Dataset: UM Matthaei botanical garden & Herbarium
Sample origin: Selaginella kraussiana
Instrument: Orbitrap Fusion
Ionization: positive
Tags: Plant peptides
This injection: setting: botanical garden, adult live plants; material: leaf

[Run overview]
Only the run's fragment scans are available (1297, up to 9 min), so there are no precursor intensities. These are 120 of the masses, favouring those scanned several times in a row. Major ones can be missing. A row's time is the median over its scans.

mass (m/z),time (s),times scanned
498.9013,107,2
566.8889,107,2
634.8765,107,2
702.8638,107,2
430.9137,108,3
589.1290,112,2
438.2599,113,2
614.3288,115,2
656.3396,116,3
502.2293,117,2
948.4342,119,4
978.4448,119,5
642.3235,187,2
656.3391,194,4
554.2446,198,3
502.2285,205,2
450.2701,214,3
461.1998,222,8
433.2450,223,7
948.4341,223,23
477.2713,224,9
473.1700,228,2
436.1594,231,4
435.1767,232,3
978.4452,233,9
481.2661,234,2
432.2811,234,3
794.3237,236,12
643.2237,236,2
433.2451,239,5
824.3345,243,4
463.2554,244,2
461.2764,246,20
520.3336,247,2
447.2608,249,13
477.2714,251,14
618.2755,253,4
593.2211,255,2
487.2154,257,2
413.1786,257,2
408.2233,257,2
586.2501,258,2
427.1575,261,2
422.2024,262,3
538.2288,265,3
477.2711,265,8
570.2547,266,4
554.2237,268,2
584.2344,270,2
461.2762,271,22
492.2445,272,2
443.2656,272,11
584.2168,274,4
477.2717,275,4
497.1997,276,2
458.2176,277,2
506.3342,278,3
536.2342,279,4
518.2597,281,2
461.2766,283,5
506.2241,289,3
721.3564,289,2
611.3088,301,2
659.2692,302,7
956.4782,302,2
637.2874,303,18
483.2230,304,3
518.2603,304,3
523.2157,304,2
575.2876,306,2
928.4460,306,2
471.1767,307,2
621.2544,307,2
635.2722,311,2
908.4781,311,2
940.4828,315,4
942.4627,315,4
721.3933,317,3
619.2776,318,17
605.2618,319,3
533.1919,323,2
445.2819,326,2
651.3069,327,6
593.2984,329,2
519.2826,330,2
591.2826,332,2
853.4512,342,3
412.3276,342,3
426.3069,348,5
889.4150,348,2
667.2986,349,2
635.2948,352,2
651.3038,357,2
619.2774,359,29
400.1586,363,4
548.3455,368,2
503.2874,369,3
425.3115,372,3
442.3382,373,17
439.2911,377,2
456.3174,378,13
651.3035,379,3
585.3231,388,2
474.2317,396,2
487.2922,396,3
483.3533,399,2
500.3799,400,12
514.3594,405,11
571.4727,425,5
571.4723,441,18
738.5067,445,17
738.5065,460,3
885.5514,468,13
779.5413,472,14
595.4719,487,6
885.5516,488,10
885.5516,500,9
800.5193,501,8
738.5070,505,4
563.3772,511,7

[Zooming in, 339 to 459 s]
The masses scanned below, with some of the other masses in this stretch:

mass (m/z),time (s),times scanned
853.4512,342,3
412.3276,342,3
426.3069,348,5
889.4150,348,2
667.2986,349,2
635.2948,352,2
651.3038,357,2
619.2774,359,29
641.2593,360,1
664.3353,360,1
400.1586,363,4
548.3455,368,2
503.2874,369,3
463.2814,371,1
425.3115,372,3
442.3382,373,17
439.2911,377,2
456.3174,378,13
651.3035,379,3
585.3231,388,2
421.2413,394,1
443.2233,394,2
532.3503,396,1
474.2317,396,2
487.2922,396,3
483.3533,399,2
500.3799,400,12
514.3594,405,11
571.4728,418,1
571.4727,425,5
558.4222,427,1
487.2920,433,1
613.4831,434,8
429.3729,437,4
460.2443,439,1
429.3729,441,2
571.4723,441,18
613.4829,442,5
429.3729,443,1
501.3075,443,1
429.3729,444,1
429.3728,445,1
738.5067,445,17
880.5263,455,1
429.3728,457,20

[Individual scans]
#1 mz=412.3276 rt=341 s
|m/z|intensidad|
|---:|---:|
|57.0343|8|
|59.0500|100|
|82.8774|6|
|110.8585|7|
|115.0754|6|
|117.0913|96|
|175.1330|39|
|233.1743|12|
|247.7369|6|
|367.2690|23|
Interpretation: Likely formula C20H42O7 ([M+NH4]+, ion C20H46NO7+). Confidence 0.97.
Peak assignments: 367.2690: C18H39O7+ (loss of C2H7N); 175.1330: C9H19O3+; 117.0913: C6H13O2+; 115.0754: C6H11O2+; 59.0500: C3H7O+; 57.0343: C3H5O+
Chance of each structure for C20H42O7 [M+NH4]+: CCOC(C)COC(C)COC(C)COC(C)COC(C)COC(C)CO 0.24; CCOCC(C)OCC(C)OCC(C)OCC(C)OCC(C)OCC(C)O 0.20; not listed 0.56

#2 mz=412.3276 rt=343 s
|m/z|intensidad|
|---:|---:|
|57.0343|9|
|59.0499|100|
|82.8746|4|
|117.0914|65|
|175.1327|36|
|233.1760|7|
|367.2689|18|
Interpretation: Likely formula C20H42O7 ([M+NH4]+, ion C20H46NO7+). Confidence 0.97.
Peak assignments: 367.2689: C18H39O7+ (loss of C2H7N); 175.1327: C9H19O3+; 117.0914: C6H13O2+; 59.0499: C3H7O+; 57.0343: C3H5O+
Chance of each structure for C20H42O7 [M+NH4]+: CCOC(C)COC(C)COC(C)COC(C)COC(C)COC(C)CO 0.24; CCOCC(C)OCC(C)OCC(C)OCC(C)OCC(C)OCC(C)O 0.20; not listed 0.56

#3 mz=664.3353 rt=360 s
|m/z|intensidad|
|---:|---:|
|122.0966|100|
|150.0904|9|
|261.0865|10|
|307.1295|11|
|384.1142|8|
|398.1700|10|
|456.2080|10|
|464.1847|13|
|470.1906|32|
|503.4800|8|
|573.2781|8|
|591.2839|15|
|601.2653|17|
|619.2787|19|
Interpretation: Neutral losses: C2H7N to 619.2787. Fragments with one fitting formula: 122.0966 C8H12N+.

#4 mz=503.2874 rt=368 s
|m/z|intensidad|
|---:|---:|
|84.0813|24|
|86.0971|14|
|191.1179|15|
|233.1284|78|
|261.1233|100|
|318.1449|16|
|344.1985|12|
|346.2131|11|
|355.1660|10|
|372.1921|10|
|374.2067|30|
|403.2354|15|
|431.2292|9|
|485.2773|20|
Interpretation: Likely formula C26H38N4O6 ([M+H]+, ion C26H39N4O6+). Confidence 0.91.
Peak assignments: 485.2773: C26H37N4O5+ (loss of H2O); 431.2292: C22H31N4O5+ (loss of C4H8O); 403.2354: C21H31N4O4+; 374.2067: C20H28N3O4+; 372.1921: C20H26N3O4+; 355.1660: C20H23N2O4+; 346.2131: C19H28N3O3+; 318.1449: C16H20N3O4+; 261.1233: C14H17N2O3+; 233.1284: C13H17N2O2+; 191.1179: C11H15N2O+; 86.0971: C5H12N+; 84.0813: C5H10N+

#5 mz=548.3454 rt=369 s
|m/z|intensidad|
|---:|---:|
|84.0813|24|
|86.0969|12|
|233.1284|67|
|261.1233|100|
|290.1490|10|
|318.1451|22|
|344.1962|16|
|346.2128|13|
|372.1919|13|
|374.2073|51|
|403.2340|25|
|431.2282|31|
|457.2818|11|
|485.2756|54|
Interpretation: Neutral losses: C3H9NO2 to 457.2818. Fragments with one fitting formula: 86.0969 C5H12N+, 84.0813 C5H10N+. Commonly read as 84.0813 (lysine or pipecolate immonium), though other structures fit.

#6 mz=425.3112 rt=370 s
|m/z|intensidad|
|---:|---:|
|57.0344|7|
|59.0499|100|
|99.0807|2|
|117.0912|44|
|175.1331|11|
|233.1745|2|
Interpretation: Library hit: PPG (7); C21H44O8; [M+H]+; CC(O)COC(C)COC(C)COC(C)COC(C)COC(C)COC(C)CO.
Peak assignments: 233.1745: C12H25O4+; 175.1331: C9H19O3+; 117.0912: C6H13O2+; 99.0807: C6H11O+; 59.0499: C3H7O+; 57.0344: C3H5O+

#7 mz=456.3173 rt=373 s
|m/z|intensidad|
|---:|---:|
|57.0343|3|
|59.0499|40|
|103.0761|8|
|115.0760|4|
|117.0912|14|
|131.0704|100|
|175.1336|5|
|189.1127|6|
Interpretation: Likely formula C21H42O9 ([M+NH4]+, ion C21H46NO9+). Confidence 0.99.
Peak assignments: 189.1127: C9H17O4+; 175.1336: C9H19O3+; 131.0704: C6H11O3+; 117.0912: C6H13O2+; 103.0761: C5H11O2+; 59.0499: C3H7O+
Chance of each structure for C21H42O9 [M+NH4]+: CC(O)COC(C)COC(C)COC(C)COC(C)COC(C)COC(C)C(=O)O (in silico) 0.15; CC(O)COC(C)COC(C)COC(C)COC(C)COC(C)COCCC(=O)O 0.05; not listed 0.80

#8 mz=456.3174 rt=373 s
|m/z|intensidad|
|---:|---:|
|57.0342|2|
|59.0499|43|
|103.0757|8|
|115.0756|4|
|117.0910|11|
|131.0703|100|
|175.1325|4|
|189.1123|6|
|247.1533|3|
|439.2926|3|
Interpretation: Likely formula C21H42O9 ([M+NH4]+, ion C21H46NO9+). Confidence 0.99. Class: Organooxygen compounds.
Peak assignments: 189.1123: C9H17O4+; 131.0703: C6H11O3+; 117.0910: C6H13O2+; 103.0757: C5H11O2+; 59.0499: C3H7O+
Chance of each structure for C21H42O9 [M+NH4]+: CC(O)COC(C)COC(C)COC(C)COC(C)COC(C)COC(C)C(=O)O (in silico) 0.15; CC(O)COC(C)COC(C)COC(C)COC(C)COC(C)COCCC(=O)O 0.05; not listed 0.80

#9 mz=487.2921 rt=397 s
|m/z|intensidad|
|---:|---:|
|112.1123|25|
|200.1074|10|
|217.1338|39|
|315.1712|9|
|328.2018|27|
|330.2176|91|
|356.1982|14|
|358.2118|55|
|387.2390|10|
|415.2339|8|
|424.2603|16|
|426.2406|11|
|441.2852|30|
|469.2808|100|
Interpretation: Likely formula C26H38N4O5 ([M+H]+, ion C26H39N4O5+). Confidence 0.95.
Peak assignments: 469.2808: C26H37N4O4+ (loss of H2O); 441.2852: C25H37N4O3+ (loss of CH2O2); 424.2603: C25H34N3O3+ (loss of CH5NO2); 415.2339: C22H31N4O4+ (loss of C4H8O); 387.2390: C21H31N4O3+; 358.2118: C20H28N3O3+; 356.1982: C20H26N3O3+; 330.2176: C19H28N3O2+; 328.2018: C19H26N3O2+; 315.1712: C18H23N2O3+; 217.1338: C13H17N2O+; 200.1074: C13H14NO+; 112.1123: C7H14N+

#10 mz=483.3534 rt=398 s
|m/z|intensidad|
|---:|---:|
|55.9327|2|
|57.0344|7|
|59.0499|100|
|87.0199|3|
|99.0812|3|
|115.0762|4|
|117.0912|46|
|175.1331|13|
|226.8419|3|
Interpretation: [M+H]+, C24H50O9, CC(O)COC(C)COC(C)COC(C)COC(C)COC(C)COC(C)COC(C)CO, PPG (8) [level 2].
Peak assignments: 175.1331: C9H19O3+; 117.0912: C6H13O2+; 115.0762: C6H11O2+; 99.0812: C6H11O+; 59.0499: C3H7O+; 57.0344: C3H5O+

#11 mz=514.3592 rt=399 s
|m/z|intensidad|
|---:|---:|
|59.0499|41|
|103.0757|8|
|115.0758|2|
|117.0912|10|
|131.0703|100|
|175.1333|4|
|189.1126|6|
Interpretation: Likely formula C24H48O10 ([M+NH4]+, ion C24H52NO10+). Confidence 0.98.
Peak assignments: 189.1126: C9H17O4+; 175.1333: C9H19O3+; 131.0703: C6H11O3+; 117.0912: C6H13O2+; 103.0757: C5H11O2+; 59.0499: C3H7O+
Chance of each structure for C24H48O10 [M+NH4]+: CC(O)COC(C)COC(C)COC(C)COC(C)COC(C)COC(C)COC(C)C(=O)O (in silico) 0.16; CC(O)COC(C)COC(C)COC(C)C(=O)OC(C)COC(C)COC(C)COC(C)CO 0.08; CC(O)COC(C)COC(C)COC(C)COC(C)COC(C)COC(C)COCCC(=O)O 0.04; not listed 0.72

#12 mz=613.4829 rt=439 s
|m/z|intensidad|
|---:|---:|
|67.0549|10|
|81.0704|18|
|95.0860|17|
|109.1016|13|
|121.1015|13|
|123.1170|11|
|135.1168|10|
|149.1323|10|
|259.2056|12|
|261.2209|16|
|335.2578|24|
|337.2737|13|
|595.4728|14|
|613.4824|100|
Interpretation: The ion is C39H65O5+. Confidence 1.00. Class: Glycerolipids.
Peak assignments: 613.4824: precursor; 595.4728: C39H63O4+ (loss of H2O); 337.2737: C21H37O3+; 335.2578: C21H35O3+; 261.2209: C18H29O+; 259.2056: C18H27O+; 149.1323: C11H17+; 135.1168: C10H15+; 123.1170: C9H15+; 121.1015: C9H13+; 109.1016: C8H13+; 95.0860: C7H11+; 81.0704: C6H9+; 67.0549: C5H7+

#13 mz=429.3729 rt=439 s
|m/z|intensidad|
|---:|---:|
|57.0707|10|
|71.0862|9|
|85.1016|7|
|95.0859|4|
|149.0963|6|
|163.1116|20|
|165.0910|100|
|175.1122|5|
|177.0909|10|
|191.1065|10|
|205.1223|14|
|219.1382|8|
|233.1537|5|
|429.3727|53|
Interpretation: The ion is C29H49O2+. Confidence 0.99. Class: Prenol lipids.
Peak assignments: 429.3727: precursor; 233.1537: C15H21O2+; 219.1382: C14H19O2+; 205.1223: C13H17O2+; 191.1065: C12H15O2+; 177.0909: C11H13O2+; 175.1122: C12H15O+; 165.0910: C10H13O2+; 163.1116: C11H15O+; 149.0963: C10H13O+; 85.1016: C6H13+; 71.0862: C5H11+; 57.0707: C4H9+

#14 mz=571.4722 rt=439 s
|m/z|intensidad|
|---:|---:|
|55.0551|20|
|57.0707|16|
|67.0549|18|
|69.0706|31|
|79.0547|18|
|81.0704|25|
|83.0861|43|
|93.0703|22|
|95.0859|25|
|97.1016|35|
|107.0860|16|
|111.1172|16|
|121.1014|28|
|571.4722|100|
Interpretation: The ion is C37H63O4+. Confidence 0.99. Class: Glycerolipids.
Peak assignments: 571.4722: precursor; 121.1014: C9H13+; 111.1172: C8H15+; 107.0860: C8H11+; 97.1016: C7H13+; 95.0859: C7H11+; 93.0703: C7H9+; 83.0861: C6H11+; 81.0704: C6H9+; 79.0547: C6H7+; 69.0706: C5H9+; 67.0549: C5H7+; 57.0707: C4H9+; 55.0551: C4H7+

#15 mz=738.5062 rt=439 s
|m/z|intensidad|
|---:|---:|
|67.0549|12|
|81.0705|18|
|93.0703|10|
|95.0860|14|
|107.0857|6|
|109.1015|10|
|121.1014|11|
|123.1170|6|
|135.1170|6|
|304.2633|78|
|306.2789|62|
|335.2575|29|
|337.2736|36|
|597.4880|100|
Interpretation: Level 3: PE 36:5 | C41H72NO8P | [M+H]+. Sum composition; the individual chains are not resolved.
Peak assignments: 597.4880: C39H65O4+; 337.2736: C21H37O3+; 335.2575: C21H35O3+; 306.2789: C20H36NO+; 304.2633: C20H34NO+; 135.1170: C10H15+; 123.1170: C9H15+; 121.1014: C9H13+; 109.1015: C8H13+; 107.0857: C8H11+; 95.0860: C7H11+; 93.0703: C7H9+; 81.0705: C6H9+; 67.0549: C5H7+

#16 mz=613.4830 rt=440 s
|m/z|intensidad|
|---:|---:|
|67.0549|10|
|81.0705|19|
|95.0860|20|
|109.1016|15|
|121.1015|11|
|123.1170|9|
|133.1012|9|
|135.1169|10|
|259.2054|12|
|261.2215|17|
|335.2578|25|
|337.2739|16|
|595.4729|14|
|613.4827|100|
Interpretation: The ion is C39H65O5+. Confidence 1.00. Class: Glycerolipids.
Peak assignments: 613.4827: precursor; 595.4729: C39H63O4+ (loss of H2O); 337.2739: C21H37O3+; 335.2578: C21H35O3+; 261.2215: C18H29O+; 259.2054: C18H27O+; 135.1169: C10H15+; 133.1012: C10H13+; 123.1170: C9H15+; 121.1015: C9H13+; 109.1016: C8H13+; 95.0860: C7H11+; 81.0705: C6H9+; 67.0549: C5H7+

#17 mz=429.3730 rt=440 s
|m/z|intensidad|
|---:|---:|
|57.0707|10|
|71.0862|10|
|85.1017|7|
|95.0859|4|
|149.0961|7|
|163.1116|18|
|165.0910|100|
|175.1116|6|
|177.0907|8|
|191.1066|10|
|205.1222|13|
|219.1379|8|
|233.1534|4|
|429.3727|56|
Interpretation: The ion is C29H49O2+. Confidence 0.99.
Peak assignments: 429.3727: precursor; 233.1534: C15H21O2+; 219.1379: C14H19O2+; 205.1222: C13H17O2+; 191.1066: C12H15O2+; 177.0907: C11H13O2+; 175.1116: C12H15O+; 165.0910: C10H13O2+; 163.1116: C11H15O+; 149.0961: C10H13O+; 95.0859: C7H11+; 85.1017: C6H13+; 71.0862: C5H11+; 57.0707: C4H9+

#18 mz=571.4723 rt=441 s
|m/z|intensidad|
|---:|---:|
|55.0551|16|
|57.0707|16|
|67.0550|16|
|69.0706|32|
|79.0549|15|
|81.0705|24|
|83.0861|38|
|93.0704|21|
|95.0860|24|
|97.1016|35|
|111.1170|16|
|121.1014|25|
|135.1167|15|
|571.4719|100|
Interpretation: The ion is C37H63O4+. Confidence 0.99.
Peak assignments: 571.4719: precursor; 135.1167: C10H15+; 121.1014: C9H13+; 111.1170: C8H15+; 97.1016: C7H13+; 95.0860: C7H11+; 93.0704: C7H9+; 83.0861: C6H11+; 81.0705: C6H9+; 79.0549: C6H7+; 69.0706: C5H9+; 67.0550: C5H7+; 57.0707: C4H9+; 55.0551: C4H7+

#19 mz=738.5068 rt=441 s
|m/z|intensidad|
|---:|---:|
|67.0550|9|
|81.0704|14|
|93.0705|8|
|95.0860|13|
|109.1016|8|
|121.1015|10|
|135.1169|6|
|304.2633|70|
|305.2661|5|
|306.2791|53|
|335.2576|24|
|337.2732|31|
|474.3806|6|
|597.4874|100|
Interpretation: Lipid: PE 36:5 (C41H72NO8P, [M+H]+).
Peak assignments: 597.4874: C39H65O4+; 337.2732: C21H37O3+; 335.2576: C21H35O3+; 306.2791: C20H36NO+; 304.2633: C20H34NO+; 135.1169: C10H15+; 121.1015: C9H13+; 109.1016: C8H13+; 95.0860: C7H11+; 93.0705: C7H9+; 81.0704: C6H9+; 67.0550: C5H7+

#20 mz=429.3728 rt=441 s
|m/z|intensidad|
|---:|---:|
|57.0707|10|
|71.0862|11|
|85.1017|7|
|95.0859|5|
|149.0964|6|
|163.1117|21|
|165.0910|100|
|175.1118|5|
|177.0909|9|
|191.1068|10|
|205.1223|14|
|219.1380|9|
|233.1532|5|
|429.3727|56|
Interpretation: The ion is C29H49O2+. Confidence 0.99.
Peak assignments: 429.3727: precursor; 233.1532: C15H21O2+; 219.1380: C14H19O2+; 205.1223: C13H17O2+; 191.1068: C12H15O2+; 177.0909: C11H13O2+; 175.1118: C12H15O+; 165.0910: C10H13O2+; 163.1117: C11H15O+; 149.0964: C10H13O+; 95.0859: C7H11+; 85.1017: C6H13+; 71.0862: C5H11+; 57.0707: C4H9+

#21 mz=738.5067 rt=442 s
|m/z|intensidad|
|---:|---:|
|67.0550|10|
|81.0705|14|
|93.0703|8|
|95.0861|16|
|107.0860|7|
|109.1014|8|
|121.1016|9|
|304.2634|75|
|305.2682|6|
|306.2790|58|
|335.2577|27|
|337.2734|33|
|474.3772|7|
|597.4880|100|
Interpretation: PE 36:5, C41H72NO8P, [M+H]+; phosphatidylethanolamine by its class-specific fragments.
Peak assignments: 597.4880: C39H65O4+; 337.2734: C21H37O3+; 335.2577: C21H35O3+; 306.2790: C20H36NO+; 304.2634: C20H34NO+; 121.1016: C9H13+; 109.1014: C8H13+; 107.0860: C8H11+; 95.0861: C7H11+; 93.0703: C7H9+; 81.0705: C6H9+; 67.0550: C5H7+

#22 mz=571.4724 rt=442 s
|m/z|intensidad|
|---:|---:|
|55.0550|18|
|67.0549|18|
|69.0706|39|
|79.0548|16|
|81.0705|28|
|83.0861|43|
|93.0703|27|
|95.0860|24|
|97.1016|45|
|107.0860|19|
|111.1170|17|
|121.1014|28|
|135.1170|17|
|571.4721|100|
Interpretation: The ion is C37H63O4+. Confidence 0.99.
Peak assignments: 571.4721: precursor; 135.1170: C10H15+; 121.1014: C9H13+; 111.1170: C8H15+; 107.0860: C8H11+; 97.1016: C7H13+; 95.0860: C7H11+; 93.0703: C7H9+; 83.0861: C6H11+; 81.0705: C6H9+; 79.0548: C6H7+; 69.0706: C5H9+; 67.0549: C5H7+; 55.0550: C4H7+

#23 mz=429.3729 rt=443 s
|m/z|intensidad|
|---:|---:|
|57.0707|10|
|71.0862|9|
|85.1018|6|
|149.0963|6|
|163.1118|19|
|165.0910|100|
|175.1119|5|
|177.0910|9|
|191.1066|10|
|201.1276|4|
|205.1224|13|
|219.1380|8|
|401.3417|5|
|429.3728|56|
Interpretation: The ion is C29H49O2+. Confidence 0.99.
Peak assignments: 429.3728: precursor; 401.3417: C27H45O2+ (loss of C2H4); 219.1380: C14H19O2+; 205.1224: C13H17O2+; 201.1276: C14H17O+; 191.1066: C12H15O2+; 177.0910: C11H13O2+; 175.1119: C12H15O+; 165.0910: C10H13O2+; 163.1118: C11H15O+; 149.0963: C10H13O+; 85.1018: C6H13+; 71.0862: C5H11+; 57.0707: C4H9+

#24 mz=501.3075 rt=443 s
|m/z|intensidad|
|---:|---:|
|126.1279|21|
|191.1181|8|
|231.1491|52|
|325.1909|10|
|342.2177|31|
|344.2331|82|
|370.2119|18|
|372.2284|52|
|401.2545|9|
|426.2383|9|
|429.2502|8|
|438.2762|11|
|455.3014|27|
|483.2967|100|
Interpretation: Likely formula C27H40N4O5 ([M+H]+, ion C27H41N4O5+). Confidence 0.82.
Peak assignments: 483.2967: C27H39N4O4+ (loss of H2O); 455.3014: C26H39N4O3+ (loss of CH2O2); 438.2762: C26H36N3O3+ (loss of CH5NO2); 429.2502: C23H33N4O4+ (loss of C4H8O); 426.2383: C24H32N3O4+ (loss of C3H9NO); 401.2545: C22H33N4O3+; 372.2284: C21H30N3O3+; 370.2119: C21H28N3O3+; 344.2331: C20H30N3O2+; 342.2177: C20H28N3O2+; 325.1909: C20H25N2O2+; 231.1491: C14H19N2O+; 191.1181: C11H15N2O+; 126.1279: C8H16N+

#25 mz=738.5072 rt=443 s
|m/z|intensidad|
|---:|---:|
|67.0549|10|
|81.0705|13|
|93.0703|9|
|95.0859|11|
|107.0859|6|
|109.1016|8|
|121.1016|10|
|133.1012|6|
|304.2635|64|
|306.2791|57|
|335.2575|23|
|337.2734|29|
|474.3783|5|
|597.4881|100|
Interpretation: Lipid: PE 36:5 (C41H72NO8P, [M+H]+).
Peak assignments: 597.4881: C39H65O4+; 337.2734: C21H37O3+; 335.2575: C21H35O3+; 306.2791: C20H36NO+; 304.2635: C20H34NO+; 133.1012: C10H13+; 121.1016: C9H13+; 109.1016: C8H13+; 107.0859: C8H11+; 95.0859: C7H11+; 93.0703: C7H9+; 81.0705: C6H9+; 67.0549: C5H7+

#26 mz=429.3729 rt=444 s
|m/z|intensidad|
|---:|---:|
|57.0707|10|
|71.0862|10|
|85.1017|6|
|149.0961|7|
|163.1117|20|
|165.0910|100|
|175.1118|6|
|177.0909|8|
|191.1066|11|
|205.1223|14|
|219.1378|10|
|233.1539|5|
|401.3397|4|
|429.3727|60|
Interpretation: The ion is C29H49O2+. Confidence 0.99.
Peak assignments: 429.3727: precursor; 233.1539: C15H21O2+; 219.1378: C14H19O2+; 205.1223: C13H17O2+; 191.1066: C12H15O2+; 177.0909: C11H13O2+; 175.1118: C12H15O+; 165.0910: C10H13O2+; 163.1117: C11H15O+; 149.0961: C10H13O+; 85.1017: C6H13+; 71.0862: C5H11+; 57.0707: C4H9+

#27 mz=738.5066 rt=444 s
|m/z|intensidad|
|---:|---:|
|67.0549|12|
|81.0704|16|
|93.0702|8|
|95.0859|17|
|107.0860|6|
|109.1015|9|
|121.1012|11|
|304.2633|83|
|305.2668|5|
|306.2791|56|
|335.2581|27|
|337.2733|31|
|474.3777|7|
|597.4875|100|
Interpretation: Lipid: PE 36:5 (C41H72NO8P, [M+H]+).
Peak assignments: 597.4875: C39H65O4+; 337.2733: C21H37O3+; 335.2581: C21H35O3+; 306.2791: C20H36NO+; 304.2633: C20H34NO+; 121.1012: C9H13+; 109.1015: C8H13+; 107.0860: C8H11+; 95.0859: C7H11+; 93.0702: C7H9+; 81.0704: C6H9+; 67.0549: C5H7+

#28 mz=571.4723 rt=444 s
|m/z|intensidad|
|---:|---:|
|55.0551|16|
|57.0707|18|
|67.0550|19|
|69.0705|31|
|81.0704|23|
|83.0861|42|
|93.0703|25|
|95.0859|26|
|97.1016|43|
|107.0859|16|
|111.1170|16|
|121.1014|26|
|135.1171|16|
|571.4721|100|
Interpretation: The ion is C37H63O4+. Confidence 0.99. Class: Glycerolipids.
Peak assignments: 571.4721: precursor; 135.1171: C10H15+; 121.1014: C9H13+; 111.1170: C8H15+; 107.0859: C8H11+; 97.1016: C7H13+; 95.0859: C7H11+; 93.0703: C7H9+; 83.0861: C6H11+; 81.0704: C6H9+; 69.0705: C5H9+; 67.0550: C5H7+; 57.0707: C4H9+; 55.0551: C4H7+

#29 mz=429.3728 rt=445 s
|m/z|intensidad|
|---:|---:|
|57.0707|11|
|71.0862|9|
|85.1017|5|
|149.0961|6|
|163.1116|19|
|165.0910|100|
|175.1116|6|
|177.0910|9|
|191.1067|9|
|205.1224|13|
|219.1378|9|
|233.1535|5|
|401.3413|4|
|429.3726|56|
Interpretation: The ion is C29H49O2+. Confidence 0.99. Class: Prenol lipids.
Peak assignments: 429.3726: precursor; 401.3413: C27H45O2+ (loss of C2H4); 233.1535: C15H21O2+; 219.1378: C14H19O2+; 205.1224: C13H17O2+; 191.1067: C12H15O2+; 177.0910: C11H13O2+; 175.1116: C12H15O+; 165.0910: C10H13O2+; 163.1116: C11H15O+; 149.0961: C10H13O+; 85.1017: C6H13+; 71.0862: C5H11+; 57.0707: C4H9+

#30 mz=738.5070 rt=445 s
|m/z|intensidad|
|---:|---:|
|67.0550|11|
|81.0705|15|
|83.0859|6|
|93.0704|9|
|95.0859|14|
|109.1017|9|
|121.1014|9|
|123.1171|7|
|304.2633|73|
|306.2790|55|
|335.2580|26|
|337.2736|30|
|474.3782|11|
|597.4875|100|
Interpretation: PE 36:5, C41H72NO8P, [M+H]+; phosphatidylethanolamine by its class-specific fragments.
Peak assignments: 597.4875: C39H65O4+; 337.2736: C21H37O3+; 335.2580: C21H35O3+; 306.2790: C20H36NO+; 304.2633: C20H34NO+; 123.1171: C9H15+; 121.1014: C9H13+; 109.1017: C8H13+; 95.0859: C7H11+; 93.0704: C7H9+; 83.0859: C6H11+; 81.0705: C6H9+; 67.0550: C5H7+

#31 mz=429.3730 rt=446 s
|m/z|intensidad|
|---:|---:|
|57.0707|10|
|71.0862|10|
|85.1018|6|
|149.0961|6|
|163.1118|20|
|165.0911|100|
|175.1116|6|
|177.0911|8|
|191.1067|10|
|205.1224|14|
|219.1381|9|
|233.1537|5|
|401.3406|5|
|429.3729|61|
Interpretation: The ion is C29H49O2+. Confidence 0.99. Class: Prenol lipids.
Peak assignments: 429.3729: precursor; 401.3406: C27H45O2+ (loss of C2H4); 233.1537: C15H21O2+; 219.1381: C14H19O2+; 205.1224: C13H17O2+; 191.1067: C12H15O2+; 177.0911: C11H13O2+; 175.1116: C12H15O+; 165.0911: C10H13O2+; 163.1118: C11H15O+; 149.0961: C10H13O+; 85.1018: C6H13+; 71.0862: C5H11+; 57.0707: C4H9+

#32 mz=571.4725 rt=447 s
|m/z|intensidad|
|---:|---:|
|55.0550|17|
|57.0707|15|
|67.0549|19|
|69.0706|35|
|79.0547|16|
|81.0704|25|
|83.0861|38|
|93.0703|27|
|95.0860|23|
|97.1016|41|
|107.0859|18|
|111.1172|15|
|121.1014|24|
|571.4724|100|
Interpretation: The ion is C37H63O4+. Confidence 0.99.
Peak assignments: 571.4724: precursor; 121.1014: C9H13+; 111.1172: C8H15+; 107.0859: C8H11+; 97.1016: C7H13+; 95.0860: C7H11+; 93.0703: C7H9+; 83.0861: C6H11+; 81.0704: C6H9+; 79.0547: C6H7+; 69.0706: C5H9+; 67.0549: C5H7+; 57.0707: C4H9+; 55.0550: C4H7+

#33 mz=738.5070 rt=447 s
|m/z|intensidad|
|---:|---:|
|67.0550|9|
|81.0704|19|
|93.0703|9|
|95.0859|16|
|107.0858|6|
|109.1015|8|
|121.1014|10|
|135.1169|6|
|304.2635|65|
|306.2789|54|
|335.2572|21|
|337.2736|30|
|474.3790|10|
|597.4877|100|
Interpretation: Level 3: PE 36:5 | C41H72NO8P | [M+H]+.
Peak assignments: 597.4877: C39H65O4+; 337.2736: C21H37O3+; 335.2572: C21H35O3+; 306.2789: C20H36NO+; 304.2635: C20H34NO+; 135.1169: C10H15+; 121.1014: C9H13+; 109.1015: C8H13+; 107.0858: C8H11+; 95.0859: C7H11+; 93.0703: C7H9+; 81.0704: C6H9+; 67.0550: C5H7+

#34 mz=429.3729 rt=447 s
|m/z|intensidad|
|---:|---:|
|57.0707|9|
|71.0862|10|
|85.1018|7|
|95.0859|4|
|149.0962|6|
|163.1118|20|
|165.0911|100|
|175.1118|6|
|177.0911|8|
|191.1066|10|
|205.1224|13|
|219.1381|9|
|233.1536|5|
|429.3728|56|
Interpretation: The ion is C29H49O2+. Confidence 0.99.
Peak assignments: 429.3728: precursor; 233.1536: C15H21O2+; 219.1381: C14H19O2+; 205.1224: C13H17O2+; 191.1066: C12H15O2+; 177.0911: C11H13O2+; 175.1118: C12H15O+; 165.0911: C10H13O2+; 163.1118: C11H15O+; 149.0962: C10H13O+; 85.1018: C6H13+; 71.0862: C5H11+; 57.0707: C4H9+

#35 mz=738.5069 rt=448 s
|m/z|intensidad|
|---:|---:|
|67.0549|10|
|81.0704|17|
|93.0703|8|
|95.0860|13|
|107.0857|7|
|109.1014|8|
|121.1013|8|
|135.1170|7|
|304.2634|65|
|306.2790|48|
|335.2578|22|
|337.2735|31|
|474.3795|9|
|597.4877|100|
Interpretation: Lipid: PE 36:5 (C41H72NO8P, [M+H]+). Only the total of carbons and double bonds is known.
Peak assignments: 597.4877: C39H65O4+; 337.2735: C21H37O3+; 335.2578: C21H35O3+; 306.2790: C20H36NO+; 304.2634: C20H34NO+; 135.1170: C10H15+; 121.1013: C9H13+; 109.1014: C8H13+; 107.0857: C8H11+; 95.0860: C7H11+; 93.0703: C7H9+; 81.0704: C6H9+; 67.0549: C5H7+

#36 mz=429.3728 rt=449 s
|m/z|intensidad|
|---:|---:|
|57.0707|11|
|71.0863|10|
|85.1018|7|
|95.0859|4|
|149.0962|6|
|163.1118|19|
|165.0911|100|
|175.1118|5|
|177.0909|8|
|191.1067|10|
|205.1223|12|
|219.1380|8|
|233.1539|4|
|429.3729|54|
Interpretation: The ion is C29H49O2+. Confidence 0.99.
Peak assignments: 429.3729: precursor; 233.1539: C15H21O2+; 219.1380: C14H19O2+; 205.1223: C13H17O2+; 191.1067: C12H15O2+; 177.0909: C11H13O2+; 175.1118: C12H15O+; 165.0911: C10H13O2+; 163.1118: C11H15O+; 149.0962: C10H13O+; 95.0859: C7H11+; 85.1018: C6H13+; 71.0863: C5H11+; 57.0707: C4H9+

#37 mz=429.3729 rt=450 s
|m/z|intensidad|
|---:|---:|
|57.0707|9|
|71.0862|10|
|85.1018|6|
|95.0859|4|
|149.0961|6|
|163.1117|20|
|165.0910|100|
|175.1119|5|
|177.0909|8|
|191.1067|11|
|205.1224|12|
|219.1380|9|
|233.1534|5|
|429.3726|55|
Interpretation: The ion is C29H49O2+. Confidence 0.99.
Peak assignments: 429.3726: precursor; 233.1534: C15H21O2+; 219.1380: C14H19O2+; 205.1224: C13H17O2+; 191.1067: C12H15O2+; 177.0909: C11H13O2+; 175.1119: C12H15O+; 165.0910: C10H13O2+; 163.1117: C11H15O+; 149.0961: C10H13O+; 95.0859: C7H11+; 85.1018: C6H13+; 71.0862: C5H11+; 57.0707: C4H9+

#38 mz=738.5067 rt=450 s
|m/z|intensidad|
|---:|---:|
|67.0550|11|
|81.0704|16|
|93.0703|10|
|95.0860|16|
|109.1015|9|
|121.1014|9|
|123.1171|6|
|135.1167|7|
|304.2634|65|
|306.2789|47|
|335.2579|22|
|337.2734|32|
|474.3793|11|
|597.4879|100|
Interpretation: Lipid: PE 36:5 (C41H72NO8P, [M+H]+).
Peak assignments: 597.4879: C39H65O4+; 337.2734: C21H37O3+; 335.2579: C21H35O3+; 306.2789: C20H36NO+; 304.2634: C20H34NO+; 135.1167: C10H15+; 123.1171: C9H15+; 121.1014: C9H13+; 109.1015: C8H13+; 95.0860: C7H11+; 93.0703: C7H9+; 81.0704: C6H9+; 67.0550: C5H7+

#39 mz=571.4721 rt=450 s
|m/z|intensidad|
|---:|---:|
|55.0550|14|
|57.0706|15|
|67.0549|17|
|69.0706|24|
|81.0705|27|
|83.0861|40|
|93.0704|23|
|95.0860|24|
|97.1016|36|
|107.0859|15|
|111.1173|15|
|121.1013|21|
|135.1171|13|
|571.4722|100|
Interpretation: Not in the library, but it fragments like DG 36:6 offset by -42.0106 = -C2H2O. That gives C37H62O4 ([M+H]+). Treat the relationship as a lead only.
Peak assignments: 571.4722: precursor; 135.1171: C10H15+; 121.1013: C9H13+; 107.0859: C8H11+; 97.1016: C7H13+; 95.0860: C7H11+; 93.0704: C7H9+; 83.0861: C6H11+; 81.0705: C6H9+; 69.0706: C5H9+; 67.0549: C5H7+; 57.0706: C4H9+; 55.0550: C4H7+

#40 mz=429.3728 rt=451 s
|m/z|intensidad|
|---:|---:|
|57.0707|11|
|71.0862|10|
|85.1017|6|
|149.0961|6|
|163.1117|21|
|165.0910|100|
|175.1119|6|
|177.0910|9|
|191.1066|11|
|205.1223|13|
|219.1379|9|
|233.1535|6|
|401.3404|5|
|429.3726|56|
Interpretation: The ion is C29H49O2+. Confidence 0.99. Class: Prenol lipids.
Peak assignments: 429.3726: precursor; 401.3404: C27H45O2+ (loss of C2H4); 233.1535: C15H21O2+; 219.1379: C14H19O2+; 205.1223: C13H17O2+; 191.1066: C12H15O2+; 177.0910: C11H13O2+; 175.1119: C12H15O+; 165.0910: C10H13O2+; 163.1117: C11H15O+; 149.0961: C10H13O+; 85.1017: C6H13+; 71.0862: C5H11+; 57.0707: C4H9+

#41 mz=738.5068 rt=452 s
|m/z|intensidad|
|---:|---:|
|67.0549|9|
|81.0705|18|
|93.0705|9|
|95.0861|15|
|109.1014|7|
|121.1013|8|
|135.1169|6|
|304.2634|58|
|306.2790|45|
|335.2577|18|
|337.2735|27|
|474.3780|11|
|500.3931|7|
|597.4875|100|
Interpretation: [M+H]+ of PE 36:5, C41H72NO8P (rule-based lipid annotation). Sum composition; the individual chains are not resolved.
Peak assignments: 597.4875: C39H65O4+; 337.2735: C21H37O3+; 335.2577: C21H35O3+; 306.2790: C20H36NO+; 304.2634: C20H34NO+; 135.1169: C10H15+; 121.1013: C9H13+; 109.1014: C8H13+; 95.0861: C7H11+; 93.0705: C7H9+; 81.0705: C6H9+; 67.0549: C5H7+

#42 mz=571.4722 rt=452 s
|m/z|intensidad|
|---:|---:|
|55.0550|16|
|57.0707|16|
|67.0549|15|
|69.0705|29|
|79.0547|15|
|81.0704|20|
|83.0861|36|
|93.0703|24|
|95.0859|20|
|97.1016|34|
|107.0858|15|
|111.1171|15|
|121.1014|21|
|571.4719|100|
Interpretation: The ion is C37H63O4+. Confidence 0.99.
Peak assignments: 571.4719: precursor; 121.1014: C9H13+; 111.1171: C8H15+; 107.0858: C8H11+; 97.1016: C7H13+; 95.0859: C7H11+; 93.0703: C7H9+; 83.0861: C6H11+; 81.0704: C6H9+; 79.0547: C6H7+; 69.0705: C5H9+; 67.0549: C5H7+; 57.0707: C4H9+; 55.0550: C4H7+

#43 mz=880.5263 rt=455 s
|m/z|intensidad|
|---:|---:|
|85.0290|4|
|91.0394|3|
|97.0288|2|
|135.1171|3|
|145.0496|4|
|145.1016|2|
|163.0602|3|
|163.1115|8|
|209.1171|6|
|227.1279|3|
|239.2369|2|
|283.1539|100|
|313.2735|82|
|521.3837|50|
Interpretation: Likely formula C43H74O17 ([M+NH4]+, ion C43H78NO17+). Confidence 0.77.
Peak assignments: 521.3837: C31H53O6+; 313.2735: C19H37O3+; 283.1539: C15H23O5+; 209.1171: C12H17O3+; 163.1115: C11H15O+; 85.0290: C4H5O2+

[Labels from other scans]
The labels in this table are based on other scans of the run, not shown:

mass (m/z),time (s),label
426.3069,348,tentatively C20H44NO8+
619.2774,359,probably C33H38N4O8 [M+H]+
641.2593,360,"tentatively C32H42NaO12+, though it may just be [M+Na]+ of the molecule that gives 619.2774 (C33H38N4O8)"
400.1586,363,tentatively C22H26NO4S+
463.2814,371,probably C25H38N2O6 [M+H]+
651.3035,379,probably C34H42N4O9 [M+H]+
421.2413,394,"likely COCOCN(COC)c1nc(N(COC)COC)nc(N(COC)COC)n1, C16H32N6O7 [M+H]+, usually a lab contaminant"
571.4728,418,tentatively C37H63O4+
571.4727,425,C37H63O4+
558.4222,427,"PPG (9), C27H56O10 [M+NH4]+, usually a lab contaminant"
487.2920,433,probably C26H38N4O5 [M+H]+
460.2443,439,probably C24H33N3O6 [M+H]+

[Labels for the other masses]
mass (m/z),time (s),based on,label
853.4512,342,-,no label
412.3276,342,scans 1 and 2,probably C20H42O7 [M+NH4]+
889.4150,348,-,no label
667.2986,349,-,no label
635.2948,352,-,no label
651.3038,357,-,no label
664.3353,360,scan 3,no label
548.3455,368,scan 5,no label
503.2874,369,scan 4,probably C26H38N4O6 [M+H]+
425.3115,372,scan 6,"putatively PPG (7), C21H44O8 [M+H]+, usually a lab contaminant"
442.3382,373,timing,"probably [M+NH4]+ of the molecule that gives 425.3115 (putatively PPG (7)), usually a lab contaminant"
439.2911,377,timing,probably [M+H]+ of the molecule that gives 456.3174 (C21H42O9)
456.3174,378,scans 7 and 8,probably C21H42O9 [M+NH4]+
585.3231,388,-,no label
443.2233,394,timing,"probably [M+Na]+ of the molecule that gives 421.2413 (likely COCOCN(COC)c1nc(N(COC)COC)nc(N(COC)COC)n1), usually a lab contaminant"
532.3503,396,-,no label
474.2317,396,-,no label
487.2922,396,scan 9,probably C26H38N4O5 [M+H]+
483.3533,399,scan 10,"putatively PPG (8), C24H50O9 [M+H]+, usually a lab contaminant"
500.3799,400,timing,"probably [M+NH4]+ of the molecule that gives 483.3533 (putatively PPG (8)), usually a lab contaminant"
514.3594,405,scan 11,probably C24H48O10 [M+NH4]+
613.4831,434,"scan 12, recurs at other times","C39H65O5+ (perhaps background, or a peak's tail)"
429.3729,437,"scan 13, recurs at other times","C29H49O2+ (perhaps background, or a peak's tail)"
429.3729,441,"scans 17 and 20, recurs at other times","C29H49O2+ (perhaps background, or a peak's tail)"
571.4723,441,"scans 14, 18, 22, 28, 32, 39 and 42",probably C37H62O4 [M+H]+
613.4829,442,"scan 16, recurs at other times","C39H65O5+ (perhaps background, or a peak's tail)"
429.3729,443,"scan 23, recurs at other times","C29H49O2+ (perhaps background, or a peak's tail)"
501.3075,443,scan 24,probably C27H40N4O5 [M+H]+
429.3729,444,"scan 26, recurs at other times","C29H49O2+ (perhaps background, or a peak's tail)"
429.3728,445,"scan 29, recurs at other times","C29H49O2+ (perhaps background, or a peak's tail)"
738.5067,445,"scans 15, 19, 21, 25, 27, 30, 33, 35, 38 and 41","PE 36:5, C41H72NO8P [M+H]+"
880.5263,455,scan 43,probably C43H74O17 [M+NH4]+
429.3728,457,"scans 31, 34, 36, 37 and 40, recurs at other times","C29H49O2+ (perhaps background, or a peak's tail)"

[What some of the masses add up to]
- At 372 s, 2 masses probably come from one molecule, putatively PPG (7) (C21H44O8), usually a lab contaminant: 425.3115 [M+H]+ and 442.3382 [M+NH4]+.
- At 378 s, 2 masses probably come from one molecule, C21H42O9: 456.3174 [M+NH4]+ and 439.2911 [M+H]+.
- At 394 s, 2 masses probably come from one molecule, likely COCOCN(COC)c1nc(N(COC)COC)nc(N(COC)COC)n1 (C16H32N6O7), usually a lab contaminant: 421.2413 [M+H]+ and 443.2233 [M+Na]+.
- At 399 s, 2 masses probably come from one molecule, putatively PPG (8) (C24H50O9), usually a lab contaminant: 483.3533 [M+H]+ and 500.3799 [M+NH4]+.